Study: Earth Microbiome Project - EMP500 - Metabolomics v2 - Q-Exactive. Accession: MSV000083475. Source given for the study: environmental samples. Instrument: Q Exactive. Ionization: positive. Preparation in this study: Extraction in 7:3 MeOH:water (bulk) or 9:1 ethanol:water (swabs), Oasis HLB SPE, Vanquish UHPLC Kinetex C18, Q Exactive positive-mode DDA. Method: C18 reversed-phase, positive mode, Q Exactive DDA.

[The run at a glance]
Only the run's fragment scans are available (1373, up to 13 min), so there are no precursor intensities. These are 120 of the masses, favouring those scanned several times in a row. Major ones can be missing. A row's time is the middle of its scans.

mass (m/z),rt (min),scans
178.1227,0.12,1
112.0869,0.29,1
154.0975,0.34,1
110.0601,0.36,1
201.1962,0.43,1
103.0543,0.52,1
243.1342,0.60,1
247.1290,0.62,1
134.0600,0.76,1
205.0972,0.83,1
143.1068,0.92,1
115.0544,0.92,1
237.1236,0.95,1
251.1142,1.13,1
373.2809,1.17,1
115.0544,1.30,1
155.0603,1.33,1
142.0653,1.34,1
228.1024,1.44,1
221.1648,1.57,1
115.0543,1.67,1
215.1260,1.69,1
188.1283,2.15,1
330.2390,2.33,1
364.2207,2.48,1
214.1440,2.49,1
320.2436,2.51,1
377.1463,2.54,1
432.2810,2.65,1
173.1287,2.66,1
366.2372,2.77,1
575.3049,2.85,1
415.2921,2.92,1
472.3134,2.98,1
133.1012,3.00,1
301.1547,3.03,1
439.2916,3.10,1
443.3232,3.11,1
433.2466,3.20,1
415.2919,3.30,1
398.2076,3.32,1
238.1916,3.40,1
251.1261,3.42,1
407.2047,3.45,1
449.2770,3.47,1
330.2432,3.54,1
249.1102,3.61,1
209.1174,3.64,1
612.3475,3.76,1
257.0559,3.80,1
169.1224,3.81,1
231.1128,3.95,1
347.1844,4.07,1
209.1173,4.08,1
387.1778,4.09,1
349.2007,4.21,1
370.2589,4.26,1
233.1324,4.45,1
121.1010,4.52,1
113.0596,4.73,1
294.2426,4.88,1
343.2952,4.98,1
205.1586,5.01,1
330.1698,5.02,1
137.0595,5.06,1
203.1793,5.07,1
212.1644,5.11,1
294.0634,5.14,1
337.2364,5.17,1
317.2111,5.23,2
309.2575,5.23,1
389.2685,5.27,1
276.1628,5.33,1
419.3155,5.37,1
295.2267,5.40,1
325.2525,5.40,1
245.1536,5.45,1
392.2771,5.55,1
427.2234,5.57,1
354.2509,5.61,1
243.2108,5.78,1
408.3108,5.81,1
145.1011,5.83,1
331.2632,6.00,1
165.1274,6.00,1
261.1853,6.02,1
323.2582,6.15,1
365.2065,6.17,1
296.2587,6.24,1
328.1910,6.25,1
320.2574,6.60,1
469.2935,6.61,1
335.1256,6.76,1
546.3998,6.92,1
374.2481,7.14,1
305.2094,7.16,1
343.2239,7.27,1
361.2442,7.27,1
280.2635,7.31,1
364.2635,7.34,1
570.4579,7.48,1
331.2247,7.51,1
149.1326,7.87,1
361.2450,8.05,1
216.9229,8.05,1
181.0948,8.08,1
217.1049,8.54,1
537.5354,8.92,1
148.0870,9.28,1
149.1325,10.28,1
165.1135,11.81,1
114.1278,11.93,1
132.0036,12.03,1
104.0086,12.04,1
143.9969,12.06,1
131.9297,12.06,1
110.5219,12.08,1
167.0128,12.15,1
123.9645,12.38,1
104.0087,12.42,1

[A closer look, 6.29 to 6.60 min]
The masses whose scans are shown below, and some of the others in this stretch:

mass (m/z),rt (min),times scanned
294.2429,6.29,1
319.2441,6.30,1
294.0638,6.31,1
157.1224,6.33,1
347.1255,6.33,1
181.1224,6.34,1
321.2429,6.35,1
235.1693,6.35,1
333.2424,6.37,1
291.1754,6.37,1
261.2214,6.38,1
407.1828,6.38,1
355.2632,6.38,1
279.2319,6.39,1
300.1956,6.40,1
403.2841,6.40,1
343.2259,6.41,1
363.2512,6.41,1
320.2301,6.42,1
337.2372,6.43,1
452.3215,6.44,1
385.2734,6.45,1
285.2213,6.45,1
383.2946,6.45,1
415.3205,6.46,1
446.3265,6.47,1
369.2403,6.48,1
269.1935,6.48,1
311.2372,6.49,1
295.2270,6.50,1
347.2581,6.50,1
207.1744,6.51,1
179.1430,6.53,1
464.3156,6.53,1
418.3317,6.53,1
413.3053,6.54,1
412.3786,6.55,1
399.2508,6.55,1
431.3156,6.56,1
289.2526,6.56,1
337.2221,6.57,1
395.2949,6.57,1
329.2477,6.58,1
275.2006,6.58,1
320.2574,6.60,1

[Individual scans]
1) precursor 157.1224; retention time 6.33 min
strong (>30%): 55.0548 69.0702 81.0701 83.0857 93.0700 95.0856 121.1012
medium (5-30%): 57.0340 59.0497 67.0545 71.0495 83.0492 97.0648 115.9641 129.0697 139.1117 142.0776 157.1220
C9H17O2+; most likely C9H16O2 as [M+H]+. No structure assigned. Class: Lactones.
Candidates for C9H16O2 [M+H]+, with the chance of each: Hept-trans-2-en-1-yl acetate, CCCCC=CCOC(C)=O 7%; hex-2-en-1-yl propanoate, CCCC=CCOC(=O)CC 6%; Delta-nonalactone, CCCCC1CCCC(=O)O1 4%; Allyl hexanoate, C=CCOC(=O)CCCCC 3%; none of these 80%
Assigned peaks: 55.0548 C4H7+; 57.0340 C3H5O+; 59.0497 C3H7O+ (C6H10O lost); 67.0545 C5H7+ (C4H10O2 lost); 69.0702 C5H9+ (C4H8O2 lost); 71.0495 C4H7O+ (C5H10O lost); 81.0701 C6H9+ (C3H8O2 lost); 83.0492 C5H7O+ (C4H10O lost); 83.0857 C6H11+ (C3H6O2 lost); 93.0700 C7H9+; 95.0856 C7H11+ (C2H6O2 lost); 97.0648 C6H9O+ (C3H8O lost); 121.1012 C9H13+ (2 H2O lost); 139.1117 C9H15O+ (H2O lost); 157.1220 precursor

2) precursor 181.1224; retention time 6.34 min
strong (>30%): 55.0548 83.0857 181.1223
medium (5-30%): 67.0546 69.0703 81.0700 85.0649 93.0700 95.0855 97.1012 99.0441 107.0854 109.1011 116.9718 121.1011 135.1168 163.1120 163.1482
C11H17O2+; most likely C11H16O2 as [M+H]+. No structure assigned.
Assigned peaks: 55.0548 C4H7+; 67.0546 C5H7+; 69.0703 C5H9+; 81.0700 C6H9+; 83.0857 C6H11+ (C5H6O2 lost); 85.0649 C5H9O+ (C6H8O lost); 93.0700 C7H9+ (C4H8O2 lost); 95.0855 C7H11+ (C4H6O2 lost); 97.1012 C7H13+ (C4H4O2 lost); 99.0441 C5H7O2+ (C6H10 lost); 107.0854 C8H11+ (C3H6O2 lost); 109.1011 C8H13+ (C3H4O2 lost); 121.1011 C9H13+ (C2H4O2 lost); 135.1168 C10H15+ (CH2O2 lost); 163.1120 C11H15O+ (H2O lost); 181.1223 precursor

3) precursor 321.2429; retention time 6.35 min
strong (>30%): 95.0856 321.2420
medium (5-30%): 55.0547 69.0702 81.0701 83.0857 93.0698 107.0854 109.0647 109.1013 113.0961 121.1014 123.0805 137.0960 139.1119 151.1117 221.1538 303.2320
Composition C20H33O3+; not identified further.
Assigned peaks: 55.0547 C4H7+; 69.0702 C5H9+; 81.0701 C6H9+; 83.0857 C6H11+; 93.0698 C7H9+; 95.0856 C7H11+; 107.0854 C8H11+; 109.0647 C7H9O+; 109.1013 C8H13+; 113.0961 C7H13O+; 121.1014 C9H13+; 123.0805 C8H11O+; 137.0960 C9H13O+; 139.1119 C9H15O+; 151.1117 C10H15O+; 221.1538 C14H21O2+; 303.2320 C20H31O2+ (H2O lost); 321.2420 precursor

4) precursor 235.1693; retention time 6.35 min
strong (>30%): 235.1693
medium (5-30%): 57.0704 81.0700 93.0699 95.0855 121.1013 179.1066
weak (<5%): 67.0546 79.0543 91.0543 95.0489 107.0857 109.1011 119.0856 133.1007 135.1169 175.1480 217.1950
Composition C15H23O2+; not identified further.
Assigned peaks: 57.0704 C4H9+; 67.0546 C5H7+; 79.0543 C6H7+; 81.0700 C6H9+; 91.0543 C7H7+; 93.0699 C7H9+; 95.0489 C6H7O+; 95.0855 C7H11+; 107.0857 C8H11+; 109.1011 C8H13+; 119.0856 C9H11+; 121.1013 C9H13+; 133.1007 C10H13+; 135.1169 C10H15+; 175.1480 C13H19+ (C2H4O2 lost); 179.1066 C11H15O2+ (C4H8 lost); 235.1693 precursor

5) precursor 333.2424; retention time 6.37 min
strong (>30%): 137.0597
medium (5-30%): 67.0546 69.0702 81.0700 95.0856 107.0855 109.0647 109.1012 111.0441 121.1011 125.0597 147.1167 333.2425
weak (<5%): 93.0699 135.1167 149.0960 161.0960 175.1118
Composition C21H33O3+; not identified further.
Assigned peaks: 67.0546 C5H7+; 69.0702 C5H9+; 81.0700 C6H9+; 93.0699 C7H9+; 95.0856 C7H11+; 107.0855 C8H11+; 109.0647 C7H9O+; 109.1012 C8H13+; 111.0441 C6H7O2+; 121.1011 C9H13+; 125.0597 C7H9O2+; 135.1167 C10H15+; 137.0597 C8H9O2+; 147.1167 C11H15+; 161.0960 C11H13O+; 175.1118 C12H15O+; 333.2425 precursor

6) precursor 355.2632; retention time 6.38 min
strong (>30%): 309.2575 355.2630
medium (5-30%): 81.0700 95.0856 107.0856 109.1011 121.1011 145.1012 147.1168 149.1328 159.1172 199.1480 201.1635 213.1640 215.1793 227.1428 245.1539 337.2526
Composition C24H35O2+; not identified further. Class: Steroids and steroid derivatives.
Assigned peaks: 81.0700 C6H9+; 95.0856 C7H11+; 107.0856 C8H11+; 109.1011 C8H13+; 121.1011 C9H13+; 145.1012 C11H13+; 147.1168 C11H15+; 149.1328 C11H17+; 159.1172 C12H15+; 199.1480 C15H19+; 201.1635 C15H21+; 213.1640 C16H21+; 215.1793 C16H23+; 227.1428 C16H19O+; 245.1539 C16H21O2+; 309.2575 C23H33+ (CH2O2 lost); 337.2526 C24H33O+ (H2O lost); 355.2630 precursor

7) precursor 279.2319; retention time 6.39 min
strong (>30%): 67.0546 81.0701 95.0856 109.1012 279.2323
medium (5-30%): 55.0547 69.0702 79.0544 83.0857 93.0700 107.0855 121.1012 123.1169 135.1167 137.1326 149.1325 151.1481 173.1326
Composition C18H31O2+; not identified further. Class: Fatty Acyls.
Assigned peaks: 55.0547 C4H7+; 67.0546 C5H7+; 69.0702 C5H9+; 79.0544 C6H7+; 81.0701 C6H9+; 83.0857 C6H11+; 93.0700 C7H9+; 95.0856 C7H11+; 107.0855 C8H11+; 109.1012 C8H13+; 121.1012 C9H13+; 123.1169 C9H15+; 135.1167 C10H15+; 137.1326 C10H17+; 149.1325 C11H17+; 151.1481 C11H19+; 279.2323 precursor

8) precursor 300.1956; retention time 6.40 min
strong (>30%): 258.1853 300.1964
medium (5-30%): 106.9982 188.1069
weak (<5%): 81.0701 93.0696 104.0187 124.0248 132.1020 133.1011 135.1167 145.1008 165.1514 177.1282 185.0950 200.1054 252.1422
Ion formula probably C19H26NO2+.
Candidates for C19H25NO2 [M+H]+, with the chance of each: (2,3,8-trimethyl-6-pentan-3-ylquinolin-4-yl) acetate, CCC(CC)c1cc(C)c2nc(C)c(C)c(OC(C)=O)c2c1 10%; (2,3,8-trimethyl-6-pentylquinolin-4-yl) acetate, CCCCCc1cc(C)c2nc(C)c(C)c(OC(C)=O)c2c1 6%; CC12CCC(=O)C=C1NCC1C3CCCC3(C=C=O)CCC12 4%; none of these 80%
Assigned peaks: 188.1069 C12H14NO+; 258.1853 C17H24NO+ (C2H2O lost); 300.1964 precursor

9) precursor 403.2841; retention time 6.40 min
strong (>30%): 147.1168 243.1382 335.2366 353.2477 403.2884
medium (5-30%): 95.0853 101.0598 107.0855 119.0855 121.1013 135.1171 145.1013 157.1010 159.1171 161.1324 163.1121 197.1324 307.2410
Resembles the [M+H]+ spectrum of methyl (3alpha)-3-hydroxy-12-oxocholan-24-oate (COC(=O)CCC(C)C1CCC2C3CCC4CC(O)CCC4(C)C3CC(=O)C12C, m/z 405.2999); the precursor differs by -H2. That gives C25H38O4 ([M+H]+). Treat the relationship as a lead only.
Assigned peaks: 95.0853 C7H11+; 107.0855 C8H11+; 119.0855 C9H11+; 121.1013 C9H13+; 135.1171 C10H15+; 145.1013 C11H13+; 147.1168 C11H15+; 157.1010 C12H13+; 159.1171 C12H15+; 161.1324 C12H17+; 197.1324 C15H17+; 243.1382 C16H19O2+; 307.2410 C23H31+; 335.2366 C24H31O+; 353.2477 C24H33O2+; 403.2884 precursor

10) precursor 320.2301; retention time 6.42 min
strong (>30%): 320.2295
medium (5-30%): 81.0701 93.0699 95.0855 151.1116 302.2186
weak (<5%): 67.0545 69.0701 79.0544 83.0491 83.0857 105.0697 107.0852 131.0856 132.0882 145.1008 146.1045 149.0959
Composition C20H31O3+; not identified further. The selected precursor is its M+1 isotope peak.

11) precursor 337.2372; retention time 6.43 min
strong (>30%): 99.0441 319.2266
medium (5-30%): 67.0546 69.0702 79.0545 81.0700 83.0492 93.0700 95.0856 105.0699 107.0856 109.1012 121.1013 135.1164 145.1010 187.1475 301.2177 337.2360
Composition C20H33O4+; not identified further.
Assigned peaks: 67.0546 C5H7+; 69.0702 C5H9+; 79.0545 C6H7+; 81.0700 C6H9+; 83.0492 C5H7O+; 93.0700 C7H9+; 95.0856 C7H11+; 99.0441 C5H7O2+; 105.0699 C8H9+; 107.0856 C8H11+; 109.1012 C8H13+; 121.1013 C9H13+; 135.1164 C10H15+; 145.1010 C11H13+; 187.1475 C14H19+; 319.2266 C20H31O3+ (H2O lost); 337.2360 precursor

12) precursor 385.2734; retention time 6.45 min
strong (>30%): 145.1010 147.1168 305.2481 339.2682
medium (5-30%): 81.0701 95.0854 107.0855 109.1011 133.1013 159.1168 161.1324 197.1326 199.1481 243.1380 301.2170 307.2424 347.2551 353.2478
Elutes with scan 9, and the two masses fit one molecule, C25H38O4, as [M+H]+ there and [M+H-H2O]+ here. So this ion is probably C25H37O3+.
Assigned peaks: 81.0701 C6H9+; 95.0854 C7H11+; 107.0855 C8H11+; 109.1011 C8H13+; 133.1013 C10H13+; 145.1010 C11H13+; 147.1168 C11H15+; 159.1168 C12H15+; 161.1324 C12H17+; 197.1326 C15H17+; 199.1481 C15H19+; 243.1380 C16H19O2+; 301.2170 C20H29O2+ (C5H8O lost); 305.2481 C20H33O2+ (C5H4O lost); 307.2424 C23H31+ (C2H6O3 lost); 339.2682 C24H35O+ (CH2O2 lost); 353.2478 C24H33O2+ (CH4O lost)

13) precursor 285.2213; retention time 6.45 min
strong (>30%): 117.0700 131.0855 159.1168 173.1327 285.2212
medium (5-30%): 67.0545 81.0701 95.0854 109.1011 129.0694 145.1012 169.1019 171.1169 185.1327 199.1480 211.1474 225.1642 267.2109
Composition C20H29O+; not identified further. Class: Prenol lipids.
Assigned peaks: 67.0545 C5H7+; 81.0701 C6H9+; 95.0854 C7H11+; 109.1011 C8H13+; 117.0700 C9H9+; 129.0694 C10H9+; 131.0855 C10H11+; 145.1012 C11H13+; 159.1168 C12H15+; 169.1019 C13H13+; 171.1169 C13H15+; 173.1327 C13H17+; 185.1327 C14H17+; 199.1480 C15H19+ (C5H10O lost); 211.1474 C16H19+ (C4H10O lost); 225.1642 C17H21+ (C3H8O lost); 267.2109 C20H27+ (H2O lost); 285.2212 precursor

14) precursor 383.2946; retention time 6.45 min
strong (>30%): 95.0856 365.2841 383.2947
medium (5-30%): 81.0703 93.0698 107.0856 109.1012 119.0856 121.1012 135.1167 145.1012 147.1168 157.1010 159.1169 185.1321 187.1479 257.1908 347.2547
Composition C26H39O2+; not identified further.
Assigned peaks: 81.0703 C6H9+; 93.0698 C7H9+; 95.0856 C7H11+; 107.0856 C8H11+; 109.1012 C8H13+; 119.0856 C9H11+; 121.1012 C9H13+; 135.1167 C10H15+; 145.1012 C11H13+; 147.1168 C11H15+; 157.1010 C12H13+; 159.1169 C12H15+; 185.1321 C14H17+; 187.1479 C14H19+; 257.1908 C18H25O+; 365.2841 C26H37O+ (H2O lost); 383.2947 precursor

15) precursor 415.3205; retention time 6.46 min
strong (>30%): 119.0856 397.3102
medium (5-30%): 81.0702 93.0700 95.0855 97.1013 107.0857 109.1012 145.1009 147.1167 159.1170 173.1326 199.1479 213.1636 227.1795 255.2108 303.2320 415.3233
Composition C27H43O3+; not identified further. Class: Steroids and steroid derivatives.
Assigned peaks: 81.0702 C6H9+; 93.0700 C7H9+; 95.0855 C7H11+; 97.1013 C7H13+; 107.0857 C8H11+; 109.1012 C8H13+; 119.0856 C9H11+; 145.1009 C11H13+; 147.1167 C11H15+; 159.1170 C12H15+; 173.1326 C13H17+; 199.1479 C15H19+; 213.1636 C16H21+; 227.1795 C17H23+; 255.2108 C19H27+; 303.2320 C20H31O2+; 397.3102 C27H41O2+ (H2O lost); 415.3233 precursor

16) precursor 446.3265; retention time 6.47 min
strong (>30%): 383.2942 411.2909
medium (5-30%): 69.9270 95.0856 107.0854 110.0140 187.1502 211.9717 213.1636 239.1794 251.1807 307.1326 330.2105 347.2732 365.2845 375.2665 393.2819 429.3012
Composition C27H44NO4+; not identified further.
Assigned peaks: 95.0856 C7H11+; 107.0854 C8H11+; 213.1636 C16H21+; 239.1794 C18H23+; 347.2732 C26H35+; 365.2845 C26H37O+; 383.2942 C26H39O2+ (CH5NO2 lost); 411.2909 C27H39O3+ (H2O + NH3 lost); 429.3012 C27H41O4+ (NH3 lost)

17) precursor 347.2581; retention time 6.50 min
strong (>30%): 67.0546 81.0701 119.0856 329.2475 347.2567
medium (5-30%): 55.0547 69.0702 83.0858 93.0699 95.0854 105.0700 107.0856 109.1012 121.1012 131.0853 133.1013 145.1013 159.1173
Composition C22H35O3+; not identified further.
Assigned peaks: 55.0547 C4H7+; 67.0546 C5H7+; 69.0702 C5H9+; 81.0701 C6H9+; 83.0858 C6H11+; 93.0699 C7H9+; 95.0854 C7H11+; 105.0700 C8H9+; 107.0856 C8H11+; 109.1012 C8H13+; 119.0856 C9H11+; 121.1012 C9H13+; 131.0853 C10H11+; 133.1013 C10H13+; 145.1013 C11H13+; 159.1173 C12H15+; 329.2475 C22H33O2+ (H2O lost); 347.2567 precursor

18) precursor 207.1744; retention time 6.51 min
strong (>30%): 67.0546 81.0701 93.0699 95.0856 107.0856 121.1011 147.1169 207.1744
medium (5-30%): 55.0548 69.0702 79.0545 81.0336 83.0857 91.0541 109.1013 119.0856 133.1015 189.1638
Composition C14H23O+; not identified further.
Assigned peaks: 55.0548 C4H7+; 67.0546 C5H7+; 69.0702 C5H9+; 79.0545 C6H7+; 81.0336 C5H5O+; 81.0701 C6H9+; 83.0857 C6H11+; 91.0541 C7H7+; 93.0699 C7H9+; 95.0856 C7H11+; 107.0856 C8H11+; 109.1013 C8H13+ (C6H10O lost); 119.0856 C9H11+ (C5H12O lost); 121.1011 C9H13+ (C5H10O lost); 133.1015 C10H13+ (C4H10O lost); 147.1169 C11H15+ (C3H8O lost); 189.1638 C14H21+ (H2O lost); 207.1744 precursor

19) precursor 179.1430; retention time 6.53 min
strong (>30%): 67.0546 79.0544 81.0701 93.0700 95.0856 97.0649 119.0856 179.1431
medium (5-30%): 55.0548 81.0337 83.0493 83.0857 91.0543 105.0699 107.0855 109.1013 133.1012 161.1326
Composition C12H19O+; not identified further.
Assigned peaks: 55.0548 C4H7+; 67.0546 C5H7+; 79.0544 C6H7+; 81.0337 C5H5O+ (C7H14 lost); 81.0701 C6H9+ (C6H10O lost); 83.0493 C5H7O+ (C7H12 lost); 83.0857 C6H11+ (C6H8O lost); 91.0543 C7H7+ (C5H12O lost); 93.0700 C7H9+ (C5H10O lost); 95.0856 C7H11+ (C5H8O lost); 97.0649 C6H9O+ (C6H10 lost); 105.0699 C8H9+ (C4H10O lost); 107.0855 C8H11+ (C4H8O lost); 109.1013 C8H13+ (C4H6O lost); 119.0856 C9H11+ (C3H8O lost); 133.1012 C10H13+ (C2H6O lost); 161.1326 C12H17+ (H2O lost); 179.1431 precursor

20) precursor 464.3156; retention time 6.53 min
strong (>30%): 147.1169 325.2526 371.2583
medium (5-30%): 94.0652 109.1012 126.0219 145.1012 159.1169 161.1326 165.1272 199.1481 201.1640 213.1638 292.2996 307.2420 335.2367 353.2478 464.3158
Composition C30H42NO3+; not identified further. Class: Steroids and steroid derivatives.
Assigned peaks: 94.0652 C6H8N+; 109.1012 C8H13+; 145.1012 C11H13+; 147.1169 C11H15+; 159.1169 C12H15+; 161.1326 C12H17+; 165.1272 C11H17O+; 199.1481 C15H19+; 201.1640 C15H21+; 213.1638 C16H21+; 307.2420 C23H31+; 325.2526 C23H33O+; 335.2367 C24H31O+; 353.2478 C24H33O2+; 371.2583 C24H35O3+ (C6H7N lost); 464.3158 precursor

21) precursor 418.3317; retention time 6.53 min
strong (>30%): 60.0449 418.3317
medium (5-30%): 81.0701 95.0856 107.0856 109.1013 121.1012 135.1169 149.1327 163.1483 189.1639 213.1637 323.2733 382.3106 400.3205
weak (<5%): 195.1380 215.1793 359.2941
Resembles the [M+H]+ spectrum of Lithocholyl Ethanolamine (CC(CCC(=O)NCCO)C1CCC2C3CCC4CC(O)CCC4(C)C3CCC12C, m/z 420.3472); the precursor differs by -H2. So [M+H]+ of C26H43NO3. Most simply two fewer hydrogens (one more ring or double bond), position undetermined. The scaffold is a hypothesis.
Assigned peaks: 60.0449 C2H6NO+; 81.0701 C6H9+; 95.0856 C7H11+; 107.0856 C8H11+; 109.1013 C8H13+; 121.1012 C9H13+; 135.1169 C10H15+; 149.1327 C11H17+; 163.1483 C12H19+; 189.1639 C14H21+; 213.1637 C16H21+; 215.1793 C16H23+; 323.2733 C24H35+; 400.3205 C26H42NO2+ (H2O lost); 418.3317 precursor

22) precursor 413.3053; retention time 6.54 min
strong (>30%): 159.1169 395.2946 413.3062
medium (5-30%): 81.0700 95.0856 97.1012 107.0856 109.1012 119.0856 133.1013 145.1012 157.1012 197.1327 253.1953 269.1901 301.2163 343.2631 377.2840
Composition C27H41O3+; not identified further. Class: Steroids and steroid derivatives.
Assigned peaks: 81.0700 C6H9+; 95.0856 C7H11+; 97.1012 C7H13+; 107.0856 C8H11+; 109.1012 C8H13+; 119.0856 C9H11+; 133.1013 C10H13+; 145.1012 C11H13+; 157.1012 C12H13+; 159.1169 C12H15+; 197.1327 C15H17+; 253.1953 C19H25+; 269.1901 C19H25O+; 301.2163 C20H29O2+; 343.2631 C23H35O2+ (C4H6O lost); 377.2840 C27H37O+ (2 H2O lost); 395.2946 C27H39O2+ (H2O lost); 413.3062 precursor

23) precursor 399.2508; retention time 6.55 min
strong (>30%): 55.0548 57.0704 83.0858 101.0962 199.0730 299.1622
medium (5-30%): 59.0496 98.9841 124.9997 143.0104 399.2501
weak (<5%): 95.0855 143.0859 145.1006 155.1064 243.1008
Tri(butoxyethyl)phosphate, CCCCOCCOP(=O)(OCCOCCCC)OCCOCCCC; C18H39O7P, [M+H]+. No standard was run.
Candidates for C18H39O7P [M+H]+, with the chance of each: Tri(butoxyethyl)phosphate, CCCCOCCOP(=O)(OCCOCCCC)OCCOCCCC 97%; none of these 3%
Assigned peaks: 55.0548 C4H7+; 57.0704 C4H9+; 59.0496 C3H7O+; 83.0858 C6H11+; 98.9841 H4O4P+; 101.0962 C6H13O+; 124.9997 C2H6O4P+; 143.0104 C2H8O5P+; 199.0730 C6H16O5P+; 299.1622 C12H28O6P+; 399.2501 precursor

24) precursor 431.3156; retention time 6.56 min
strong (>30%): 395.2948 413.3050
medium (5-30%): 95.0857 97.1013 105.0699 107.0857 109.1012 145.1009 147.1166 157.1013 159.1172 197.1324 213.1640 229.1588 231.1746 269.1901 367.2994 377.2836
Composition C27H43O4+; not identified further.
Assigned peaks: 95.0857 C7H11+; 97.1013 C7H13+; 105.0699 C8H9+; 107.0857 C8H11+; 109.1012 C8H13+; 145.1009 C11H13+; 147.1166 C11H15+; 157.1013 C12H13+; 159.1172 C12H15+; 197.1324 C15H17+; 213.1640 C16H21+; 229.1588 C16H21O+; 231.1746 C16H23O+; 269.1901 C19H25O+; 367.2994 C26H39O+ (CH2O2 + H2O lost); 377.2836 C27H37O+ (3 H2O lost); 395.2948 C27H39O2+ (2 H2O lost); 413.3050 C27H41O3+ (H2O lost)

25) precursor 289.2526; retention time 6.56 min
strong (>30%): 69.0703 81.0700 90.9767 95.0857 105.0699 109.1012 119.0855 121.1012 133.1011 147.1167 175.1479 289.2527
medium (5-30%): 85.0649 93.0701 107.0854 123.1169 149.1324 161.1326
Composition C20H33O+; not identified further.
Assigned peaks: 69.0703 C5H9+; 81.0700 C6H9+; 85.0649 C5H9O+; 93.0701 C7H9+; 95.0857 C7H11+; 105.0699 C8H9+; 107.0854 C8H11+; 109.1012 C8H13+; 119.0855 C9H11+; 121.1012 C9H13+; 123.1169 C9H15+; 133.1011 C10H13+; 147.1167 C11H15+; 149.1324 C11H17+; 161.1326 C12H17+; 175.1479 C13H19+; 289.2527 precursor

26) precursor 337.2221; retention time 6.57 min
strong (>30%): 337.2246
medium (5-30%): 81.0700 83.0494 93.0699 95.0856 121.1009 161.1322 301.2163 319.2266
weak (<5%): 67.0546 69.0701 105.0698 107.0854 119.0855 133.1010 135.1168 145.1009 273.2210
Low-mass fragments fit 135.1168 C10H15+, 133.1010 C10H13+, 121.1009 C9H13+, 119.0855 C9H11+, 107.0854 C8H11+, 105.0698 C8H9+, 95.0856 C7H11+, 93.0699 C7H9+, 83.0494 C5H7O+, 81.0700 C6H9+, 69.0701 C5H9+, 67.0546 C5H7+. No confident formula. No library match.

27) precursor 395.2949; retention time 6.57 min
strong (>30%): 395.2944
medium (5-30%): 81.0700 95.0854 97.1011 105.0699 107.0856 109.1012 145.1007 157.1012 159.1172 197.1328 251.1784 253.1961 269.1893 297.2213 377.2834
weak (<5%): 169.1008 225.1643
Composition C27H39O2+; not identified further.
Assigned peaks: 81.0700 C6H9+; 95.0854 C7H11+; 97.1011 C7H13+; 105.0699 C8H9+; 107.0856 C8H11+; 109.1012 C8H13+; 145.1007 C11H13+; 157.1012 C12H13+; 159.1172 C12H15+; 169.1008 C13H13+; 197.1328 C15H17+; 225.1643 C17H21+; 253.1961 C19H25+; 269.1893 C19H25O+; 297.2213 C21H29O+ (C6H10O lost); 377.2834 C27H37O+ (H2O lost); 395.2944 precursor

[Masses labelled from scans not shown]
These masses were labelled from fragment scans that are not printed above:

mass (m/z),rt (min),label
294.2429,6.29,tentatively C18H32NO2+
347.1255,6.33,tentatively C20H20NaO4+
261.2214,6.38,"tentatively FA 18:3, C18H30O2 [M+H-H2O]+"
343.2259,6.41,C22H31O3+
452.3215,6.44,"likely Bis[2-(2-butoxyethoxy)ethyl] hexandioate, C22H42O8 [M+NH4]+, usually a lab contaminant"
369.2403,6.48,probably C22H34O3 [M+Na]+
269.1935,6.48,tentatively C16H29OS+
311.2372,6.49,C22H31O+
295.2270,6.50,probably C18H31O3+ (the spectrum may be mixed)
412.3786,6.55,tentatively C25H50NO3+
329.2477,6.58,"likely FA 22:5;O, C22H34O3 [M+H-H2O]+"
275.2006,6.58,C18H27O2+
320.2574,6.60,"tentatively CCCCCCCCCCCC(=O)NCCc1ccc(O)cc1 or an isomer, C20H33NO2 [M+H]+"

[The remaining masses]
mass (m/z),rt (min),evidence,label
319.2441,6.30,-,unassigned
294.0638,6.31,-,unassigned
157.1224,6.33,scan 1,probably C9H16O2 [M+H]+
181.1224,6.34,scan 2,probably C11H16O2 [M+H]+
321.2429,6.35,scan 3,C20H33O3+
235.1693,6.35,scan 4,C15H23O2+
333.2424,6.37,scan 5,C21H33O3+
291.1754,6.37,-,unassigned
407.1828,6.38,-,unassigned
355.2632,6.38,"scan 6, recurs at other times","C24H35O2+ (perhaps background, or a peak's tail)"
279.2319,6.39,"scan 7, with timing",probably [M+H]+ of the molecule that gives 261.2214 (tentatively FA 18:3)
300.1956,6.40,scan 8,tentatively C19H26NO2+
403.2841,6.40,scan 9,probably C25H38O4 [M+H]+
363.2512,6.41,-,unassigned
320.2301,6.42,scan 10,perhaps an isotope peak of C20H31O3+
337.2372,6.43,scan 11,C20H33O4+
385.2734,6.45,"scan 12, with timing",probably [M+H-H2O]+ of the molecule that gives 403.2841 (C25H38O4)
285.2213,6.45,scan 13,C20H29O+
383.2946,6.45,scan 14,C26H39O2+
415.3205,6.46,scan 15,C27H43O3+
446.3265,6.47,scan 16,C27H44NO4+
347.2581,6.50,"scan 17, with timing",probably [M+H]+ of the molecule that gives 329.2477 (likely FA 22:5;O)
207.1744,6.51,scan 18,C14H23O+
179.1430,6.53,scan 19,C12H19O+
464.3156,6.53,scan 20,C30H42NO3+
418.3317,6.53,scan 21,probably C26H43NO3 [M+H]+
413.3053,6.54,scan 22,C27H41O3+
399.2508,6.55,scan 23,"Tri(butoxyethyl)phosphate, C18H39O7P [M+H]+, usually a lab contaminant"
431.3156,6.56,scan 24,C27H43O4+
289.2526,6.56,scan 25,C20H33O+
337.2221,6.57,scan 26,unassigned
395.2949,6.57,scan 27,C27H39O2+

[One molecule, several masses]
- At 6.38 min, 2 masses probably come from one molecule, tentatively FA 18:3 (C18H30O2): 261.2214 [M+H-H2O]+ and 279.2319 [M+H]+.
- At 6.40 min, 2 masses probably come from one molecule, C25H38O4: 403.2841 [M+H]+ and 385.2734 [M+H-H2O]+.
- At 6.58 min, 2 masses probably come from one molecule, likely FA 22:5;O (C22H34O3): 329.2477 [M+H-H2O]+ and 347.2581 [M+H]+.